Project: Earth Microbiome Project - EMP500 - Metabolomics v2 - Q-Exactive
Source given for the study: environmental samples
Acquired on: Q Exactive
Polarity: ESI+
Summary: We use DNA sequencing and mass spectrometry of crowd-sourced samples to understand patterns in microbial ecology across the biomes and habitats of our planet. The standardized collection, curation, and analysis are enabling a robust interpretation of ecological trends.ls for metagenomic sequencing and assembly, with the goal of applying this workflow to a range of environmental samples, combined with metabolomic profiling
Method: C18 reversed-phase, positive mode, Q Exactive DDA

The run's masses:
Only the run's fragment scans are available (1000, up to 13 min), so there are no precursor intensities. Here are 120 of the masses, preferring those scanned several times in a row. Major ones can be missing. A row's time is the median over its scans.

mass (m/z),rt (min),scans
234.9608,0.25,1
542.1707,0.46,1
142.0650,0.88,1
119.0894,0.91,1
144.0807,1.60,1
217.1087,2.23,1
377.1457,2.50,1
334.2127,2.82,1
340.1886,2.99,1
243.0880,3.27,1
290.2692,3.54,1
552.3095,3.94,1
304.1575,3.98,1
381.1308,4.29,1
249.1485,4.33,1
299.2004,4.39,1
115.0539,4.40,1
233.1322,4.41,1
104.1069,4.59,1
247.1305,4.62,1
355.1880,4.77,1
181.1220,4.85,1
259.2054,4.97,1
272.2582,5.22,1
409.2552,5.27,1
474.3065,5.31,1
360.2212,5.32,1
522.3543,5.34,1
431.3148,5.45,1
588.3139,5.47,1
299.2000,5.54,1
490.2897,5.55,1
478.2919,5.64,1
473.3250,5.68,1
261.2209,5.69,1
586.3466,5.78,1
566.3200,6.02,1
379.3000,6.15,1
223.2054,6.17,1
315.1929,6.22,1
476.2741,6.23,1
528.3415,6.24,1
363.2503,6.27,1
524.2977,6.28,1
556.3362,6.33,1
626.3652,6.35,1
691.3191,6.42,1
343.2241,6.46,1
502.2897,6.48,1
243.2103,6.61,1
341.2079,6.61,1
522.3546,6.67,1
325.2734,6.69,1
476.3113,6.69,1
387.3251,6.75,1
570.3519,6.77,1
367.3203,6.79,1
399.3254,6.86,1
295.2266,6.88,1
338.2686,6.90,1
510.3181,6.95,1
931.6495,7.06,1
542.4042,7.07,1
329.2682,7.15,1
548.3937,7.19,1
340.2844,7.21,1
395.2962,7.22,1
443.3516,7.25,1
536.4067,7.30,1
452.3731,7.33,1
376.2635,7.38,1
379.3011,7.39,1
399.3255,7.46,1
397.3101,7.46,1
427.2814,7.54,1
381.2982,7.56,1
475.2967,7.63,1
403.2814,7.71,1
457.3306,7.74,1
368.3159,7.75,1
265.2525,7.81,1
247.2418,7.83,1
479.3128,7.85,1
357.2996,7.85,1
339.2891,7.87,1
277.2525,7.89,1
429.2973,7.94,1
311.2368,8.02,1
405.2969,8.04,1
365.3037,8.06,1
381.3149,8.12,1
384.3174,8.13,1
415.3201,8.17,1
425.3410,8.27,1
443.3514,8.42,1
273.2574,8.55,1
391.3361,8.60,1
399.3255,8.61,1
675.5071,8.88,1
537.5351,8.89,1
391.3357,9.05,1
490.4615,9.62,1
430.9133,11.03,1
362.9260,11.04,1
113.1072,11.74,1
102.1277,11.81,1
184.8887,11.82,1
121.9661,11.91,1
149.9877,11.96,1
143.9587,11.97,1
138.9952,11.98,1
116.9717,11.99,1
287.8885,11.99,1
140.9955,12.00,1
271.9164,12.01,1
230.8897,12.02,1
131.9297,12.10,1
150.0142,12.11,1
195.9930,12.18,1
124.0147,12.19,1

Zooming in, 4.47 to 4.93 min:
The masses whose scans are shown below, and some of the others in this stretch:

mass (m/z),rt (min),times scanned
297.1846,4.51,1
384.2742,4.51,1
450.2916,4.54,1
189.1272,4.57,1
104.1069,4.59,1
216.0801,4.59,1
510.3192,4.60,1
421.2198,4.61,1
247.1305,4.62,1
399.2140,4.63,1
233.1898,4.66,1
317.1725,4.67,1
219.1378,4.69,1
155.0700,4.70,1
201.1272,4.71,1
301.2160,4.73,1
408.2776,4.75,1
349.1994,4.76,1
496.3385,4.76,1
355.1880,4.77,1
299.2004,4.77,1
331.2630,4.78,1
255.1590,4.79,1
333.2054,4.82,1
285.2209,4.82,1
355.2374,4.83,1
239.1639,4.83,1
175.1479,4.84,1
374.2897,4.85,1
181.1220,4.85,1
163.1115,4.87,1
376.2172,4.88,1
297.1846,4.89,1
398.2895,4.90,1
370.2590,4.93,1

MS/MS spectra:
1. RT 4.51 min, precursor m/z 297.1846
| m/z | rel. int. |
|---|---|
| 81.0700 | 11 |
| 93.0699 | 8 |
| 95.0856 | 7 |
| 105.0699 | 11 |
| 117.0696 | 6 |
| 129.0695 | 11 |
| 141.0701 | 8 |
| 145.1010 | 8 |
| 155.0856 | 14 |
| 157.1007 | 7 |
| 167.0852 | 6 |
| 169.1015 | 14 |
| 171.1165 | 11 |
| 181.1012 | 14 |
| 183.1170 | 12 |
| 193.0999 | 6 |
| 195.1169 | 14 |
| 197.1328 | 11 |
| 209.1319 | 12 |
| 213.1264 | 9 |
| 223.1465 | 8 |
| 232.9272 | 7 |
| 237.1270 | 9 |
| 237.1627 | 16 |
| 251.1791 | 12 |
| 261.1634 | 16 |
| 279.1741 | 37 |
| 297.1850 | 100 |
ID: The ion is C20H25O2+. (p = 1.00).
Fragment ions: 297.1850: C20H25O2+ precursor | 279.1741: C20H23O+ loss of H2O | 261.1634: C20H21+ loss of 2 H2O | 251.1791: C19H23+ loss of CH2O2 | 237.1627: C18H21+ loss of C2H4O2 | 237.1270: C17H17O+ loss of C3H8O | 213.1264: C15H17O+ loss of C5H8O | 209.1319: C16H17+ loss of C4H8O2 | 197.1328: C15H17+ | 195.1169: C15H15+ | 183.1170: C14H15+ | 181.1012: C14H13+ | 171.1165: C13H15+ | 169.1015: C13H13+ | 167.0852: C13H11+ | 157.1007: C12H13+ | 155.0856: C12H11+ | 145.1010: C11H13+ | 141.0701: C11H9+ | 129.0695: C10H9+ | 117.0696: C9H9+ | 105.0699: C8H9+ | 95.0856: C7H11+ | 93.0699: C7H9+ | 81.0700: C6H9+

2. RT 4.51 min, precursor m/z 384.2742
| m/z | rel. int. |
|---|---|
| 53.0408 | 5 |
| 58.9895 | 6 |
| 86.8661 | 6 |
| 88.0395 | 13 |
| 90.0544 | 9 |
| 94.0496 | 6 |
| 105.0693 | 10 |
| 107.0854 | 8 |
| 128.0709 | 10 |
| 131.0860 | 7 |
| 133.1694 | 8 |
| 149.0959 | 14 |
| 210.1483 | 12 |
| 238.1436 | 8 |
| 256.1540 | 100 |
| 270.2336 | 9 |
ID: Tentative composition C21H38NO5+. (p = 0.71). Class: Carboxylic acids and derivatives.
Fragment ions: 256.1540: C13H22NO4+ | 238.1436: C13H20NO3+ | 210.1483: C12H20NO2+ | 149.0959: C10H13O+ | 131.0860: C10H11+ | 128.0709: C6H10NO2+ | 107.0854: C8H11+ | 105.0693: C8H9+ | 94.0496: C2H8NO3+ | 90.0544: C3H8NO2+ | 88.0395: C3H6NO2+

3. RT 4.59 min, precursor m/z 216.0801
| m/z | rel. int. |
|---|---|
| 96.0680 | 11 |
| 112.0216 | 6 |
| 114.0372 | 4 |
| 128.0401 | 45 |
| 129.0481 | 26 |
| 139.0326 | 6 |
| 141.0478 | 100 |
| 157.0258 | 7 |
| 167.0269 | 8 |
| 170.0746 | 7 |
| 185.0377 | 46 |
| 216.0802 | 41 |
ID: [M+H]+ of C8H13N3O2S; best candidate, uncertain: Ovothiol B, CNC(Cc1c(S)ncn1C)C(=O)O. (p = 0.56). Class: Carboxylic acids and derivatives.
Fragment ions: 216.0802: C8H14N3O2S+ precursor | 185.0377: C7H9N2O2S+ loss of CH5N | 170.0746: C7H12N3S+ loss of CH2O2 | 167.0269: C7H7N2OS+ | 141.0478: C6H9N2S+ loss of C2H5NO2 | 139.0326: C6H7N2S+ loss of C2H7NO2 | 129.0481: C5H9N2S+ loss of C3H5NO2 | 112.0216: C5H6NS+
Chance of each structure for C8H13N3O2S [M+H]+: Ovothiol B, CNC(Cc1c(S)ncn1C)C(=O)O: 0.56 | something else: 0.44

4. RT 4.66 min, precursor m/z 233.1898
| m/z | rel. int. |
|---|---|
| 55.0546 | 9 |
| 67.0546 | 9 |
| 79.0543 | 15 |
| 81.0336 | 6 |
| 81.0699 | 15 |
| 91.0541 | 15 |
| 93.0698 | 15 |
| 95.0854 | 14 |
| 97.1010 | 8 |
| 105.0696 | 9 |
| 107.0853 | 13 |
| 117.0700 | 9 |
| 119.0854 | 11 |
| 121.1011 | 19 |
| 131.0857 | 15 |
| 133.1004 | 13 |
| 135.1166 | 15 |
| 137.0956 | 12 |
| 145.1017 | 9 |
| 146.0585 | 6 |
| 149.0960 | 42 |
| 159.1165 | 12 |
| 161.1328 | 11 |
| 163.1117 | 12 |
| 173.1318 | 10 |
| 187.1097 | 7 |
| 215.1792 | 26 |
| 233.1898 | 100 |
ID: The ion is C16H25O+. (p = 1.00).
Fragment ions: 233.1898: C16H25O+ precursor | 215.1792: C16H23+ loss of H2O | 173.1318: C13H17+ loss of C3H8O | 163.1117: C11H15O+ loss of C5H10 | 161.1328: C12H17+ loss of C4H8O | 159.1165: C12H15+ loss of C4H10O | 149.0960: C10H13O+ loss of C6H12 | 145.1017: C11H13+ loss of C5H12O | 137.0956: C9H13O+ loss of C7H12 | 135.1166: C10H15+ loss of C6H10O | 133.1004: C10H13+ | 131.0857: C10H11+ | 121.1011: C9H13+ | 119.0854: C9H11+ | 117.0700: C9H9+ | 107.0853: C8H11+ | 105.0696: C8H9+ | 97.1010: C7H13+ | 95.0854: C7H11+ | 93.0698: C7H9+ | 91.0541: C7H7+ | 81.0699: C6H9+ | 81.0336: C5H5O+ | 79.0543: C6H7+ | 67.0546: C5H7+ | 55.0546: C4H7+

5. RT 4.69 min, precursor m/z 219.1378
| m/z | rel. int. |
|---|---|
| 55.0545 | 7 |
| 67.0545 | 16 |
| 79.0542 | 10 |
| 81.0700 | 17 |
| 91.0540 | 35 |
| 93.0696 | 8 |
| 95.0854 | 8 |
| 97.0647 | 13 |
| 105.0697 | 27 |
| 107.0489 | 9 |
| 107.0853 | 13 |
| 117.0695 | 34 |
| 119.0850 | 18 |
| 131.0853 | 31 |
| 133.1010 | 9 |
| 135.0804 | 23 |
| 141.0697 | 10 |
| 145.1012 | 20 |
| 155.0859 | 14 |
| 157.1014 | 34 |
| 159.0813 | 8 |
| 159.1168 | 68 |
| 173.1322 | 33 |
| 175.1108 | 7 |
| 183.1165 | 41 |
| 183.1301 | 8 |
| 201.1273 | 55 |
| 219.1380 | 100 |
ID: The ion is C14H19O2+. (p = 1.00).
Fragment ions: 219.1380: C14H19O2+ precursor | 201.1273: C14H17O+ loss of H2O | 183.1165: C14H15+ loss of 2 H2O | 175.1108: C12H15O+ loss of C2H4O | 173.1322: C13H17+ loss of CH2O2 | 159.1168: C12H15+ loss of C2H4O2 | 157.1014: C12H13+ loss of C2H6O2 | 155.0859: C12H11+ | 145.1012: C11H13+ loss of C3H6O2 | 141.0697: C11H9+ | 135.0804: C9H11O+ loss of C5H8O | 133.1010: C10H13+ loss of C4H6O2 | 131.0853: C10H11+ loss of C4H8O2 | 119.0850: C9H11+ | 117.0695: C9H9+ | 107.0853: C8H11+ | 107.0489: C7H7O+ | 105.0697: C8H9+ | 97.0647: C6H9O+ | 95.0854: C7H11+ | 93.0696: C7H9+ | 91.0540: C7H7+ | 81.0700: C6H9+ | 79.0542: C6H7+ | 67.0545: C5H7+ | 55.0545: C4H7+

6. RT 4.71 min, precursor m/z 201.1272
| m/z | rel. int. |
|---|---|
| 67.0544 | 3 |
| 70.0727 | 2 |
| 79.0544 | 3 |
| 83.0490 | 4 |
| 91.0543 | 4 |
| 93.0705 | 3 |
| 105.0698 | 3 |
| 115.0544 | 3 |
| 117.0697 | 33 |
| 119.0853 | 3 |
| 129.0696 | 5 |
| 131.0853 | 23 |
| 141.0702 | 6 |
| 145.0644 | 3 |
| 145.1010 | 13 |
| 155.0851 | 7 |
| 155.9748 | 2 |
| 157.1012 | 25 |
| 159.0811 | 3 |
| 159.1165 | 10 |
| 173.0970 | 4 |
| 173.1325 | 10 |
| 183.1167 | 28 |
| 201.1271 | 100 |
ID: The ion is C14H17O+. (p = 1.00).
Fragment ions: 201.1271: C14H17O+ precursor | 183.1167: C14H15+ loss of H2O | 173.1325: C13H17+ loss of CO | 159.1165: C12H15+ loss of C2H2O | 159.0811: C11H11O+ loss of C3H6 | 157.1012: C12H13+ loss of C2H4O | 155.0851: C12H11+ loss of C2H6O | 145.1010: C11H13+ loss of C3H4O | 145.0644: C10H9O+ loss of C4H8 | 141.0702: C11H9+ loss of C3H8O | 131.0853: C10H11+ loss of C4H6O | 129.0696: C10H9+ loss of C4H8O | 119.0853: C9H11+ loss of C5H6O | 117.0697: C9H9+ loss of C5H8O | 115.0544: C9H7+ loss of C5H10O | 105.0698: C8H9+ loss of C6H8O | 93.0705: C7H9+ | 91.0543: C7H7+ | 83.0490: C5H7O+ | 79.0544: C6H7+ | 67.0544: C5H7+

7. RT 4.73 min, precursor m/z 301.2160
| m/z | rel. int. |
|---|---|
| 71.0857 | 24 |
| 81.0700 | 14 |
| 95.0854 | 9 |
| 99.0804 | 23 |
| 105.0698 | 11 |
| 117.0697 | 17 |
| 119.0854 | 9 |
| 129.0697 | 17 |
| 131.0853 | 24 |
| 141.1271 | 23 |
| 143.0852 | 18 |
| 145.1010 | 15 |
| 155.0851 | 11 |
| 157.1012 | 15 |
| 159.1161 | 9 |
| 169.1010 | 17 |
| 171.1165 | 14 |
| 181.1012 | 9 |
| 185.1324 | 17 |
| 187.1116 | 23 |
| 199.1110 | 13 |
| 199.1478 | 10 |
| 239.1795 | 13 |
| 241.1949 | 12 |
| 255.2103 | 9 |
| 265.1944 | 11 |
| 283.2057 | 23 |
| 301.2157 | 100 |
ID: The ion is C20H29O2+. (p = 0.99).
Fragment ions: 301.2157: C20H29O2+ precursor | 283.2057: C20H27O+ loss of H2O | 265.1944: C20H25+ loss of 2 H2O | 255.2103: C19H27+ loss of CH2O2 | 241.1949: C18H25+ loss of C2H4O2 | 239.1795: C18H23+ loss of C2H6O2 | 199.1478: C15H19+ | 199.1110: C14H15O+ | 187.1116: C13H15O+ | 185.1324: C14H17+ | 171.1165: C13H15+ | 169.1010: C13H13+ | 159.1161: C12H15+ | 157.1012: C12H13+ | 155.0851: C12H11+ | 145.1010: C11H13+ | 143.0852: C11H11+ | 141.1271: C9H17O+ | 131.0853: C10H11+ | 129.0697: C10H9+ | 119.0854: C9H11+ | 117.0697: C9H9+ | 105.0698: C8H9+ | 99.0804: C6H11O+ | 95.0854: C7H11+ | 81.0700: C6H9+ | 71.0857: C5H11+

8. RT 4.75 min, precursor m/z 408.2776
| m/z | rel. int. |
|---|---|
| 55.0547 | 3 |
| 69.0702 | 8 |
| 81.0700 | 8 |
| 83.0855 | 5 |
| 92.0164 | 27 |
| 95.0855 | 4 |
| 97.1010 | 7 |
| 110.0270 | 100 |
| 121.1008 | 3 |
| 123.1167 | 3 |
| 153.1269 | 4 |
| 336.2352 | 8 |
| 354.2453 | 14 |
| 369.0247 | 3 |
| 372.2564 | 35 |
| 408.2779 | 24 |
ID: Ion C20H42NO5S+, likely [M+H]+ of C20H41NO5S; structure open. (p = 0.92).
Fragment ions: 408.2779: C20H42NO5S+ precursor | 372.2564: C20H38NO3S+ loss of 2 H2O | 354.2453: C20H36NO2S+ loss of 3 H2O | 336.2352: C20H34NOS+ | 110.0270: C2H8NO2S+ | 97.1010: C7H13+ | 95.0855: C7H11+ | 92.0164: C2H6NOS+ | 83.0855: C6H11+ | 81.0700: C6H9+ | 69.0702: C5H9+

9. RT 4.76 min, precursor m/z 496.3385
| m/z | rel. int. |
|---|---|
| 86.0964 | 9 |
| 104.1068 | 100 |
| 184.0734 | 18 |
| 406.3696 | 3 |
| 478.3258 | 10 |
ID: The ion is C24H51NO7P+. (p = 1.00). Class: Glycerophospholipids.
Fragment ions: 184.0734: C5H15NO4P+ | 104.1068: C5H14NO+ | 86.0964: C5H12N+

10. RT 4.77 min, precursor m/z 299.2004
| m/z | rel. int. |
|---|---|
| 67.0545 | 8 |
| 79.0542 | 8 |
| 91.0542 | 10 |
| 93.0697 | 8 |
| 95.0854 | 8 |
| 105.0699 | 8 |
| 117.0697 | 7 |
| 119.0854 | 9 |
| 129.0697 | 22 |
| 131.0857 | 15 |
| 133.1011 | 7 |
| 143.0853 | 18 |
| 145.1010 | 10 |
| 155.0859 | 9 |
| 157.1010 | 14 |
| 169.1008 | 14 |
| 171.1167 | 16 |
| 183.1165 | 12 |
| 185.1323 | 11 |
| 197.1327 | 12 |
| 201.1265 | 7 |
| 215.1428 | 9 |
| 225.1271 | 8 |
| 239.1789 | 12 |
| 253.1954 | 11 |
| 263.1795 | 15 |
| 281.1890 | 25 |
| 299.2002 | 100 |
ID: The ion is C20H27O2+. (p = 1.00).
Fragment ions: 299.2002: C20H27O2+ precursor | 281.1890: C20H25O+ loss of H2O | 263.1795: C20H23+ loss of 2 H2O | 253.1954: C19H25+ loss of CH2O2 | 239.1789: C18H23+ loss of C2H4O2 | 225.1271: C16H17O+ loss of C4H10O | 215.1428: C15H19O+ loss of C5H8O | 201.1265: C14H17O+ loss of C6H10O | 197.1327: C15H17+ | 185.1323: C14H17+ | 183.1165: C14H15+ | 171.1167: C13H15+ | 169.1008: C13H13+ | 157.1010: C12H13+ | 155.0859: C12H11+ | 145.1010: C11H13+ | 143.0853: C11H11+ | 133.1011: C10H13+ | 131.0857: C10H11+ | 129.0697: C10H9+ | 119.0854: C9H11+ | 117.0697: C9H9+ | 105.0699: C8H9+ | 95.0854: C7H11+ | 93.0697: C7H9+ | 91.0542: C7H7+ | 79.0542: C6H7+ | 67.0545: C5H7+

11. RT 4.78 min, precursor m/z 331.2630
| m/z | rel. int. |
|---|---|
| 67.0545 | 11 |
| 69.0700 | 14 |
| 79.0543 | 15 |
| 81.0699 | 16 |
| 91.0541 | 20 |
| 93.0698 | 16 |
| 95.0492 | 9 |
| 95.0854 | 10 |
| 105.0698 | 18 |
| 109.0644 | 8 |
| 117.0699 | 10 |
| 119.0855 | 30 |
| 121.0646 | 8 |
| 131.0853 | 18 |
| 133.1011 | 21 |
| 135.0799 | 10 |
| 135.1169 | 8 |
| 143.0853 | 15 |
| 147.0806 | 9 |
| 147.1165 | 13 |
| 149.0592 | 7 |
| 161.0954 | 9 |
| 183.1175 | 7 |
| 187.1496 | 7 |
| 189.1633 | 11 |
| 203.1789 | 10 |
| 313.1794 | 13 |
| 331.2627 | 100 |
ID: The ion is C22H35O2+. (p = 1.00).
Fragment ions: 331.2627: C22H35O2+ precursor | 203.1789: C15H23+ | 189.1633: C14H21+ | 161.0954: C11H13O+ | 149.0592: C9H9O2+ | 147.1165: C11H15+ | 147.0806: C10H11O+ | 143.0853: C11H11+ | 135.1169: C10H15+ | 135.0799: C9H11O+ | 133.1011: C10H13+ | 131.0853: C10H11+ | 121.0646: C8H9O+ | 119.0855: C9H11+ | 117.0699: C9H9+ | 109.0644: C7H9O+ | 105.0698: C8H9+ | 95.0854: C7H11+ | 95.0492: C6H7O+ | 93.0698: C7H9+ | 91.0541: C7H7+ | 81.0699: C6H9+ | 79.0543: C6H7+ | 69.0700: C5H9+ | 67.0545: C5H7+

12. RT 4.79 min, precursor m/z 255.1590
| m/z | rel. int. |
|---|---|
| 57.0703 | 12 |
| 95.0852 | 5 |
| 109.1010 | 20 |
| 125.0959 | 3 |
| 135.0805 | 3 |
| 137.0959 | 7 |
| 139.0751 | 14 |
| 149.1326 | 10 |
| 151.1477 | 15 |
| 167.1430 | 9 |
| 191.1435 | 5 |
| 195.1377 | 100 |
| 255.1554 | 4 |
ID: Ion C14H23O4+, likely [M+H]+ of C14H22O4; structure open. (p = 0.91).
Fragment ions: 195.1377: C12H19O2+ loss of C2H4O2 | 191.1435: C13H19O+ loss of CH2O2 + H2O | 167.1430: C11H19O+ loss of C3H4O3 | 151.1477: C11H19+ | 149.1326: C11H17+ | 139.0751: C8H11O2+ | 137.0959: C9H13O+ | 109.1010: C8H13+ | 95.0852: C7H11+ | 57.0703: C4H9+

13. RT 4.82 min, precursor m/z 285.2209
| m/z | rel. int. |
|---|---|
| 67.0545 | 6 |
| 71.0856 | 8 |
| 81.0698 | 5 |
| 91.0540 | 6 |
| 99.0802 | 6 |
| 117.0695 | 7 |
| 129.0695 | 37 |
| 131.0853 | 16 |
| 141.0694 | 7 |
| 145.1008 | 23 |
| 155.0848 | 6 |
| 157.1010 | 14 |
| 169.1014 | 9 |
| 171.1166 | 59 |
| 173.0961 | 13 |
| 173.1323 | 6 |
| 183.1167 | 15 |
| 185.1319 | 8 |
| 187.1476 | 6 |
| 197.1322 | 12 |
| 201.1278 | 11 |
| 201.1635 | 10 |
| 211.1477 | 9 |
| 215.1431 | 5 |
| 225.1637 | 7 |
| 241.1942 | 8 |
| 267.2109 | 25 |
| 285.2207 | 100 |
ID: The ion is C20H29O+. (p = 1.00).
Fragment ions: 285.2207: C20H29O+ precursor | 267.2109: C20H27+ loss of H2O | 241.1942: C18H25+ loss of C2H4O | 225.1637: C17H21+ loss of C3H8O | 215.1431: C15H19O+ loss of C5H10 | 211.1477: C16H19+ loss of C4H10O | 201.1635: C15H21+ loss of C5H8O | 201.1278: C14H17O+ loss of C6H12 | 197.1322: C15H17+ loss of C5H12O | 187.1476: C14H19+ loss of C6H10O | 185.1319: C14H17+ | 183.1167: C14H15+ | 173.1323: C13H17+ | 173.0961: C12H13O+ | 171.1166: C13H15+ | 169.1014: C13H13+ | 157.1010: C12H13+ | 155.0848: C12H11+ | 145.1008: C11H13+ | 141.0694: C11H9+ | 131.0853: C10H11+ | 129.0695: C10H9+ | 117.0695: C9H9+ | 99.0802: C6H11O+ | 91.0540: C7H7+ | 81.0698: C6H9+ | 71.0856: C5H11+ | 67.0545: C5H7+

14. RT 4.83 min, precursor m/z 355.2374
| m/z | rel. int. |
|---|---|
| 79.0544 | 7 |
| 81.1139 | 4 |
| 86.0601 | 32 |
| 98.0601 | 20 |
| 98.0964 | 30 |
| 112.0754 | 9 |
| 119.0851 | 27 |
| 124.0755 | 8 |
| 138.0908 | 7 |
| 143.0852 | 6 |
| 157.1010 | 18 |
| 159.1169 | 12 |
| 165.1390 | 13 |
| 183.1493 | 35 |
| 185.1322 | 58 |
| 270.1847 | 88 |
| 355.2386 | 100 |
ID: Tentative composition C22H31N2O2+. (p = 0.82).
Fragment ions: 355.2386: C22H31N2O2+ precursor | 270.1847: C18H24NO+ loss of C4H7NO | 185.1322: C14H17+ | 183.1493: C10H19N2O+ | 165.1390: C10H17N2+ | 159.1169: C12H15+ | 157.1010: C12H13+ | 143.0852: C11H11+ | 138.0908: C8H12NO+ | 124.0755: C7H10NO+ | 119.0851: C9H11+ | 112.0754: C6H10NO+ | 98.0964: C6H12N+ | 98.0601: C5H8NO+ | 86.0601: C4H8NO+ | 79.0544: C6H7+

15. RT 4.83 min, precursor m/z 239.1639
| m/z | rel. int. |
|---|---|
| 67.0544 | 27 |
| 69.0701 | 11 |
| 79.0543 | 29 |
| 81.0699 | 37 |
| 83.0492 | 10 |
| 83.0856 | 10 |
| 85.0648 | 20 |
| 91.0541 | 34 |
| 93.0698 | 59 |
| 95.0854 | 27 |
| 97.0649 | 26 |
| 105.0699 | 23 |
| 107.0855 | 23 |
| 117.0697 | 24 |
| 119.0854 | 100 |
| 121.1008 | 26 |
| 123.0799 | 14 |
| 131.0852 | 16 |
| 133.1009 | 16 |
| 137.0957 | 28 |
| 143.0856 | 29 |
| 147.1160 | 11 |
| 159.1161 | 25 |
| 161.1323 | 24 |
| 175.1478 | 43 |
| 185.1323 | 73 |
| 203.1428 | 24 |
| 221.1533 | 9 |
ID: The ion is C14H23O3+. (p = 1.00).
Fragment ions: 221.1533: C14H21O2+ loss of H2O | 203.1428: C14H19O+ loss of 2 H2O | 185.1323: C14H17+ loss of 3 H2O | 175.1478: C13H19+ loss of CH2O2 + H2O | 161.1323: C12H17+ loss of C2H6O3 | 159.1161: C12H15+ | 147.1160: C11H15+ loss of C3H8O3 | 143.0856: C11H11+ | 137.0957: C9H13O+ | 133.1009: C10H13+ | 131.0852: C10H11+ | 123.0799: C8H11O+ | 121.1008: C9H13+ | 119.0854: C9H11+ | 117.0697: C9H9+ | 107.0855: C8H11+ | 105.0699: C8H9+ | 97.0649: C6H9O+ | 95.0854: C7H11+ | 93.0698: C7H9+ | 91.0541: C7H7+ | 85.0648: C5H9O+ | 83.0856: C6H11+ | 83.0492: C5H7O+ | 81.0699: C6H9+ | 79.0543: C6H7+ | 69.0701: C5H9+ | 67.0544: C5H7+

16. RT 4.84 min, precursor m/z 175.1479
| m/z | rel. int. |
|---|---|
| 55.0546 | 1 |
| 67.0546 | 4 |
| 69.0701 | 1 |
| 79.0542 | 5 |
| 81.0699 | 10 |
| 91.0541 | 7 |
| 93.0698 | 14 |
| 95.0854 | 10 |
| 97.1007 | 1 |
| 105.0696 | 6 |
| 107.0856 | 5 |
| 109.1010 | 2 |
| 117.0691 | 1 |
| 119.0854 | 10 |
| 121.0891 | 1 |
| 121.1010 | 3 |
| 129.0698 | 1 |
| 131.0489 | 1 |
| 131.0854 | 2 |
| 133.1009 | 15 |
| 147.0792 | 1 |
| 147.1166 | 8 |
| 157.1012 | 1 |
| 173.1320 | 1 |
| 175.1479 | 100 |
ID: The ion is C13H19+. (p = 1.00).
Fragment ions: 175.1479: C13H19+ precursor | 147.1166: C11H15+ loss of C2H4 | 133.1009: C10H13+ loss of C3H6 | 131.0854: C10H11+ loss of C3H8 | 121.1010: C9H13+ loss of C4H6 | 119.0854: C9H11+ loss of C4H8 | 109.1010: C8H13+ loss of C5H6 | 107.0856: C8H11+ loss of C5H8 | 105.0696: C8H9+ loss of C5H10 | 97.1007: C7H13+ loss of C6H6 | 95.0854: C7H11+ loss of C6H8 | 93.0698: C7H9+ loss of C6H10 | 91.0541: C7H7+ loss of C6H12 | 81.0699: C6H9+ loss of C7H10 | 79.0542: C6H7+ loss of C7H12 | 69.0701: C5H9+ | 67.0546: C5H7+ | 55.0546: C4H7+

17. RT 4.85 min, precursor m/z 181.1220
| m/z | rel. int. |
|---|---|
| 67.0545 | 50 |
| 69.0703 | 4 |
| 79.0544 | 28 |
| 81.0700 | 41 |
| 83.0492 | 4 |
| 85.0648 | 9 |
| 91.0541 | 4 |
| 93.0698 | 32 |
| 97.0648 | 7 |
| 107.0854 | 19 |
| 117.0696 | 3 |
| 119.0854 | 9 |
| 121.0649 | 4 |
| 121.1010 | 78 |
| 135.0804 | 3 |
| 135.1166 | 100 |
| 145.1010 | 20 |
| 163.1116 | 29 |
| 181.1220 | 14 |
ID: The ion is C11H17O2+. (p = 1.00).
Fragment ions: 181.1220: C11H17O2+ precursor | 163.1116: C11H15O+ loss of H2O | 145.1010: C11H13+ loss of 2 H2O | 135.1166: C10H15+ loss of CH2O2 | 121.1010: C9H13+ loss of C2H4O2 | 119.0854: C9H11+ loss of C2H6O2 | 107.0854: C8H11+ loss of C3H6O2 | 97.0648: C6H9O+ loss of C5H8O | 93.0698: C7H9+ loss of C4H8O2 | 91.0541: C7H7+ loss of C4H10O2 | 85.0648: C5H9O+ loss of C6H8O | 83.0492: C5H7O+ loss of C6H10O | 81.0700: C6H9+ | 79.0544: C6H7+ | 67.0545: C5H7+

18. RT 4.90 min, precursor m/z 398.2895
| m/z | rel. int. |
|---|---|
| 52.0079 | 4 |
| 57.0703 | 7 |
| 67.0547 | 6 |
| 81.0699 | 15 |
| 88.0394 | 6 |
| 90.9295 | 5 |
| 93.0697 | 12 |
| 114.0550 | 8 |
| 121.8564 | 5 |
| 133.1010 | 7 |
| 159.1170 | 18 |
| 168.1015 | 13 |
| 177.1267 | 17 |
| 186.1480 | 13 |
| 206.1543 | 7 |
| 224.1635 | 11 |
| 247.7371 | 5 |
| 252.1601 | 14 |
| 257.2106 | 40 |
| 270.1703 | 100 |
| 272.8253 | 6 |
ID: Tentative composition C22H40NO5+. (p = 0.76). Class: Carboxylic acids and derivatives.
Fragment ions: 270.1703: C14H24NO4+ | 257.2106: C15H29O3+ | 252.1601: C14H22NO3+ | 224.1635: C13H22NO2+ | 206.1543: C13H20NO+ | 186.1480: C10H20NO2+ | 177.1267: C12H17O+ | 168.1015: C9H14NO2+ | 159.1170: C12H15+ | 133.1010: C10H13+ | 114.0550: C5H8NO2+ | 93.0697: C7H9+ | 88.0394: C3H6NO2+ | 81.0699: C6H9+ | 67.0547: C5H7+ | 57.0703: C4H9+

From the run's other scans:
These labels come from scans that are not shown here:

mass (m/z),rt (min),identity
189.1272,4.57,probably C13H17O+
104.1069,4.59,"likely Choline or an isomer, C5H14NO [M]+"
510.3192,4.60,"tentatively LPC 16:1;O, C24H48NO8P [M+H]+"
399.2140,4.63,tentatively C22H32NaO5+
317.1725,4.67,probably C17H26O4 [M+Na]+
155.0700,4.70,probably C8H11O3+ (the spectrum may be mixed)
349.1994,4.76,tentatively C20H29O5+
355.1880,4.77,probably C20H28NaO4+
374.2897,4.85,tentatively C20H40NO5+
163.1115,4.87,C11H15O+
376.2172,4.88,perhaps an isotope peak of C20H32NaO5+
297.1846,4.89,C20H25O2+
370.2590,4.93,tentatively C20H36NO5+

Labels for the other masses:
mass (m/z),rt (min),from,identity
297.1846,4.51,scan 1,C20H25O2+
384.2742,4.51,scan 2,tentatively C21H38NO5+
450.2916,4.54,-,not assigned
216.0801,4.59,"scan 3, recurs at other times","tentatively Ovothiol B, C8H13N3O2S [M+H]+ (perhaps background, or a peak's tail)"
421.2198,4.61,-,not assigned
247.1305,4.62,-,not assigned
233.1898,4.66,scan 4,C16H25O+
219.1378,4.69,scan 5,C14H19O2+
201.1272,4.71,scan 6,C14H17O+
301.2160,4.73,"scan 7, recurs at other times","C20H29O2+ (perhaps background, or a peak's tail)"
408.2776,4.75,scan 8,probably C20H41NO5S [M+H]+
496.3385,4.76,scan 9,C24H51NO7P+
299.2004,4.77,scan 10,C20H27O2+
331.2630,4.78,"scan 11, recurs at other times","C22H35O2+ (perhaps background, or a peak's tail)"
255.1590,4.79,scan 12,probably C14H22O4 [M+H]+
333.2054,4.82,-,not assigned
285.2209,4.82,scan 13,C20H29O+
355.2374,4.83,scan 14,tentatively C22H31N2O2+
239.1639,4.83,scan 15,C14H23O3+
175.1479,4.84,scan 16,C13H19+
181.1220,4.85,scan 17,C11H17O2+
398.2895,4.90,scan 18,tentatively C22H40NO5+